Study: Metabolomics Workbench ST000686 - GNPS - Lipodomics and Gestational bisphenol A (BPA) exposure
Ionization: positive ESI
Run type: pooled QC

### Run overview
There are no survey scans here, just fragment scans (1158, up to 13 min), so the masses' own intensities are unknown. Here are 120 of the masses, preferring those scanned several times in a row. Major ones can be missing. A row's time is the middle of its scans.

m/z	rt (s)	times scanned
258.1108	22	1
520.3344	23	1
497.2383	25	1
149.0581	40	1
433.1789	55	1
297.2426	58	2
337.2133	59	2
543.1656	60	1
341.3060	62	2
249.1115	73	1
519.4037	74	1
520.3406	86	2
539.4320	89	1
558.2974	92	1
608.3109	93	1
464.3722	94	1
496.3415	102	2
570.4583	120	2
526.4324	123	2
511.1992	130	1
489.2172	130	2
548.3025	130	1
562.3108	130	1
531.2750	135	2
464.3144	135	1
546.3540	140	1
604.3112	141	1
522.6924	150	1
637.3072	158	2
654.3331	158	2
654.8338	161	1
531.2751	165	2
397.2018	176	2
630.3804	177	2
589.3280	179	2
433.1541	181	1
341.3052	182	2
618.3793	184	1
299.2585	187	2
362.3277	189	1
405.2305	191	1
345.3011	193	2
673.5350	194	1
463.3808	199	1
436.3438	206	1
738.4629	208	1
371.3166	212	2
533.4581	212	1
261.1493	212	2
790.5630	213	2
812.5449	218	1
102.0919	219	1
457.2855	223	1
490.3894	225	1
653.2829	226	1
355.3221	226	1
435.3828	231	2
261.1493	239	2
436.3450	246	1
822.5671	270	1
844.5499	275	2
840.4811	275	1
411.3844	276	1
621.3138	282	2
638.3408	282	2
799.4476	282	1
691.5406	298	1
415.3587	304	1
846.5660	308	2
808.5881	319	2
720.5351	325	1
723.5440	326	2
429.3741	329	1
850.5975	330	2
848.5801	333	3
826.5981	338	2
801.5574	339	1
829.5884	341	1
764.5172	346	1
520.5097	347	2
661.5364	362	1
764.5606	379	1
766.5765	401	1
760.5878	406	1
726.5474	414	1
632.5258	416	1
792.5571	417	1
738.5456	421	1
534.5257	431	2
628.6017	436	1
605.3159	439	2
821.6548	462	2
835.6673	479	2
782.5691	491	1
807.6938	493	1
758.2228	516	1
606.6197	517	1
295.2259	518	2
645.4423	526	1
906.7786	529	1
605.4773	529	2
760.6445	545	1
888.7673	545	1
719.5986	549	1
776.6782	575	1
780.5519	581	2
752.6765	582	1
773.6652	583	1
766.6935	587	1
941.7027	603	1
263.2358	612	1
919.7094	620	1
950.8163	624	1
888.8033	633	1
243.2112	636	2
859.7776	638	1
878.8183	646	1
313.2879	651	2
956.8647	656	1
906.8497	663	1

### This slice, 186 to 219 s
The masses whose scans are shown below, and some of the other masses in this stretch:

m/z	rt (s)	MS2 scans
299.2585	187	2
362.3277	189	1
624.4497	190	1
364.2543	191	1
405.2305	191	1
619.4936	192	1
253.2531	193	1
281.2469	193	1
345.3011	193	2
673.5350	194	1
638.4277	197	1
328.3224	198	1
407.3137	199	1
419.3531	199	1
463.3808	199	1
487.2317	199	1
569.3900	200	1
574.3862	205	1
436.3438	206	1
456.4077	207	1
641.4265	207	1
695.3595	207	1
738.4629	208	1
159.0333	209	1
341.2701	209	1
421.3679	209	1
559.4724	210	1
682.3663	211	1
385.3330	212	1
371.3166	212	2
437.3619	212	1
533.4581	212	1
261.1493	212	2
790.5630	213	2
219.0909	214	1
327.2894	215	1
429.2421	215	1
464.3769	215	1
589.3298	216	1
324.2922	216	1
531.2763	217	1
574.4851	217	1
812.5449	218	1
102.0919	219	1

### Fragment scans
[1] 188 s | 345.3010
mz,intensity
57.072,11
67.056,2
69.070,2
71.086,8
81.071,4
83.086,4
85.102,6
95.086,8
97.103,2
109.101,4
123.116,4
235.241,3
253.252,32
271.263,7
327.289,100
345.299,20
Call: Composition C20H41O4+; not identified further. (p = 1.00).
Annotated peaks: 71.086 C5H11+ | 85.102 C6H13+ | 95.086 C7H11+ | 253.252 C17H33O+ loss of C3H8O3 | 271.263 C17H35O2+ loss of C3H6O2 | 327.289 C20H39O3+ loss of H2O | 345.299 C20H41O4+ precursor

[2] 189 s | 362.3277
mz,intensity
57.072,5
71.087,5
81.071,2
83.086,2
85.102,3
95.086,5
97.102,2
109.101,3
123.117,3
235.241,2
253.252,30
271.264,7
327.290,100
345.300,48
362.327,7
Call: Probably MG 17:0, C20H40O4, as [M+NH4]+. (p = 0.83).
Annotated peaks: 95.086 C7H11+ | 253.252 C17H33O+ | 271.264 C17H35O2+ loss of C3H9NO2 | 327.290 C20H39O3+ loss of H2O + NH3 | 345.300 C20H41O4+ loss of NH3 | 362.327 C20H44NO4+ precursor

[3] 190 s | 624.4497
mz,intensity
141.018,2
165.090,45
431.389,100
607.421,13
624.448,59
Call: C35H62NO8+; most likely C35H58O8 as [M+NH4]+. No structure assigned. (p = 1.00).
Structure candidates for C35H58O8 [M+NH4]+, most likely first: 0.23 Cc1c(C)c2c(c(C)c1OC1OC(C(=O)O)C(O)C(O)C1O)CCC(C)(CCCC(C)CCCC(C)CCCC(C)C)O2 (in silico) | 0.77 not listed
Annotated peaks: 165.090 C10H13O2+ | 431.389 C29H51O2+ | 607.421 C35H59O8+ loss of NH3 | 624.448 C35H62NO8+ precursor

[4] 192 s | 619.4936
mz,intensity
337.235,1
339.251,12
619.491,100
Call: Best ion formula, uncertain: C36H68NaO6+. (p = 0.72).
Annotated peaks: 337.235 C18H34NaO4+ | 619.491 C36H68NaO6+ precursor

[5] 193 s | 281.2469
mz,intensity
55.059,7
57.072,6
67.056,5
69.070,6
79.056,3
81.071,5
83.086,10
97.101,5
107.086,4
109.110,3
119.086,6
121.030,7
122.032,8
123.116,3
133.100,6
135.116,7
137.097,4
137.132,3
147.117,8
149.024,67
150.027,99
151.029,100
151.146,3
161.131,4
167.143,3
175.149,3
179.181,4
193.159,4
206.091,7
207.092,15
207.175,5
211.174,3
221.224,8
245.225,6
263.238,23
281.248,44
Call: By mass alone: 97.101 C7H13+, 83.086 C6H11+, 69.070 C5H9+.

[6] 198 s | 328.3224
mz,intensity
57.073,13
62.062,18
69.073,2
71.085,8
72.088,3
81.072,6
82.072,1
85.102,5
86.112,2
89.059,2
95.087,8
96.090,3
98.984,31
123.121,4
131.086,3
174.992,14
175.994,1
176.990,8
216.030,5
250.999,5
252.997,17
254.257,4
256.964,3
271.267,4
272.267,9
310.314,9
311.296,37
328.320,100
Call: Composition C20H42NO2+; not identified further.

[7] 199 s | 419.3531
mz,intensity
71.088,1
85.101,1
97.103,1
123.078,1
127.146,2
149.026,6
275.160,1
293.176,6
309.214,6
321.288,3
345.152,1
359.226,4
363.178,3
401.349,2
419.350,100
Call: Best ion formula, uncertain: C27H47O3+.

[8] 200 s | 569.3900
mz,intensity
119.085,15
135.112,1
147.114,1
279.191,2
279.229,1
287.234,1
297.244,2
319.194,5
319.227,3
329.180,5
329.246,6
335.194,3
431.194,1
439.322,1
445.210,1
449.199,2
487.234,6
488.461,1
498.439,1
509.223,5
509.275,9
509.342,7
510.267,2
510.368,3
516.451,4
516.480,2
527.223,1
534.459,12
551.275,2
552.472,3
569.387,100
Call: By mass alone: 135.112 C5H15N2O2+, 119.085 C9H11+.

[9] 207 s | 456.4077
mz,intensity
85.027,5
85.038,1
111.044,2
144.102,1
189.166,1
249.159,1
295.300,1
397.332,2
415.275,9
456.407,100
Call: acylcarnitine; CAR 20:0; C27H53NO4; [M+H]+.
Annotated peaks: 111.044 C6H7O2+ | 144.102 C7H14NO2+ | 295.300 C20H39O+ | 397.332 C24H45O4+ loss of C3H9N | 456.407 C27H54NO4+ precursor

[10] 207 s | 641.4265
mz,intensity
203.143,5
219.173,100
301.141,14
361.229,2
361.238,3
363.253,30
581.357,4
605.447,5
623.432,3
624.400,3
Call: Ranked ion formulas (unconfirmed): C36H57N4O6+, score 0.12.

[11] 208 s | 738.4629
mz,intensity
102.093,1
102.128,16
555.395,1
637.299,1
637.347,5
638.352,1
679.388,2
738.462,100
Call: Neutral losses: C3H9N to 679.388. By mass alone: 102.128 C6H16N+.

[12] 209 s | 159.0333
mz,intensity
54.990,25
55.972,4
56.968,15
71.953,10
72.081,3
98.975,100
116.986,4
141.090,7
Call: Reads as inorganic or metal-containing ion. (p = 0.80)

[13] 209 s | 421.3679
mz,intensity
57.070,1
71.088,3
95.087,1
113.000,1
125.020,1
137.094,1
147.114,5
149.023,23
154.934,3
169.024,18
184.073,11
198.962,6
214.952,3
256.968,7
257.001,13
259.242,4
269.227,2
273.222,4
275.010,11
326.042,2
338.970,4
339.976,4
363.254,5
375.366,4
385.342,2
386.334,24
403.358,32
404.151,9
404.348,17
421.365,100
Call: Neutral losses: H2O to 403.358. By mass alone: 169.024 C6H5N2O4+.

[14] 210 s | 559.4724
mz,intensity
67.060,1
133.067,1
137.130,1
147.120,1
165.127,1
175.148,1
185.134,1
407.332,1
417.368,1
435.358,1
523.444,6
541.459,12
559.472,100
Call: Composition C36H63O4+; not identified further. (p = 0.93).
Annotated peaks: 165.127 C11H17O+ | 175.148 C13H19+ | 185.134 C14H17+ | 541.459 C36H61O3+ loss of H2O | 559.472 C36H63O4+ precursor

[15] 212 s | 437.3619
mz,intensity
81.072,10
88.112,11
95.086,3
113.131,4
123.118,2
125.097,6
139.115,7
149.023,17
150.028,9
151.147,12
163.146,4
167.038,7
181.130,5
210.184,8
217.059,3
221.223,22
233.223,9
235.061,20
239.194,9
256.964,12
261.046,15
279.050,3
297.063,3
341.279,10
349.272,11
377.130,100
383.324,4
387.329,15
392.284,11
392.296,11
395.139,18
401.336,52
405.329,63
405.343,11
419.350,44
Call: Neutral losses: H2O to 419.350. By mass alone: 88.112 C5H14N+.

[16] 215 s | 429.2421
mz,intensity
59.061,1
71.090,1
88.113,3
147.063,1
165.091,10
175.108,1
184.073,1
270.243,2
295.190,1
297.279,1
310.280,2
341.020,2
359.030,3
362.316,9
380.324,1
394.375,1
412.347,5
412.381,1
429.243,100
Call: By mass alone: 88.113 C5H14N+, 59.061 C2H7N2+.

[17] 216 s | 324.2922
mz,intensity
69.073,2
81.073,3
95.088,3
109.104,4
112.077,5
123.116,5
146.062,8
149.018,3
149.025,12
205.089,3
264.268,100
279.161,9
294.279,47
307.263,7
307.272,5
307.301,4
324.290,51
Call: Best ion formula, uncertain: C20H38NO2+. (p = 0.77).
Annotated peaks: 112.077 C6H10NO+ | 123.116 C9H15+ | 264.268 C18H34N+ loss of C2H4O2 | 294.279 C19H36NO+ loss of CH2O | 307.263 C20H35O2+ loss of NH3 | 324.290 C20H38NO2+ precursor

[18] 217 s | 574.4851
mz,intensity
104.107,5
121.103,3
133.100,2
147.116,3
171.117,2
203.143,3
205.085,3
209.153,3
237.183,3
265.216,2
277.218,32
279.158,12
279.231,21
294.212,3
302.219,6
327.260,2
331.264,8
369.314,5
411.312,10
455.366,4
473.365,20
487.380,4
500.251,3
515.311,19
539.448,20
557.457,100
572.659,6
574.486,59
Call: Composition C36H64NO4+; not identified further. (p = 0.99).
Annotated peaks: 277.218 C18H29O2+ | 279.158 C16H23O4+ | 279.231 C18H31O2+ | 331.264 C22H35O2+ | 369.314 C26H41O+ | 473.365 C30H49O4+ | 487.380 C31H51O4+ loss of C5H13N | 539.448 C36H59O3+ loss of H2O + NH3 | 557.457 C36H61O4+ loss of NH3 | 574.486 C36H64NO4+ precursor

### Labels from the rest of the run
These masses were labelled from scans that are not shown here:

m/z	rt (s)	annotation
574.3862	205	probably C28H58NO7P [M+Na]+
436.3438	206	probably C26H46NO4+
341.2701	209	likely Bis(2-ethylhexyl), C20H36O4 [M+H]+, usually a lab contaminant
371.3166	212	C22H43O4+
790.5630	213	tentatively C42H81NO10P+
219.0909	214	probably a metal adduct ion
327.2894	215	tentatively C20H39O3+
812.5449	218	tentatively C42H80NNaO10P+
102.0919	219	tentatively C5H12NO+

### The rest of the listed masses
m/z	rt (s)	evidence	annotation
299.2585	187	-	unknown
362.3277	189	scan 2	likely MG 17:0, C20H40O4 [M+NH4]+
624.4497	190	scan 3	probably C35H58O8 [M+NH4]+
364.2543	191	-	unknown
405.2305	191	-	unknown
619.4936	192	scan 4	tentatively C36H68NaO6+
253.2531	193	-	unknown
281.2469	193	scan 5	unknown
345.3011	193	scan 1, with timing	probably [M+H]+ of the molecule that gives 362.3277 (likely MG 17:0)
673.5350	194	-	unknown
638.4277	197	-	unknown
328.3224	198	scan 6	probably C20H42NO2+
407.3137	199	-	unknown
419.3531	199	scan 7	tentatively C27H47O3+
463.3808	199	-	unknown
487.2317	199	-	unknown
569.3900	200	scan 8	unknown
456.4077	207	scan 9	CAR 20:0, C27H53NO4 [M+H]+
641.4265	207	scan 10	unknown
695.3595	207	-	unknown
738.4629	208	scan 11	unknown
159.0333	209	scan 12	probably an inorganic or metal-containing ion
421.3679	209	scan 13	unknown
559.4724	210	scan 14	C36H63O4+
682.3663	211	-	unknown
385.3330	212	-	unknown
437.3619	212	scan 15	unknown
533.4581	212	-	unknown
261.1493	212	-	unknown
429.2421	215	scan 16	unknown
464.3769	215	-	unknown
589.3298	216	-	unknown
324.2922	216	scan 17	tentatively C20H38NO2+
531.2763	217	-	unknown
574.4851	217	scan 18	C36H64NO4+

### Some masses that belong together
- At 189 s, 2 masses probably come from one molecule, likely MG 17:0 (C20H40O4): 362.3277 [M+NH4]+ and 345.3011 [M+H]+.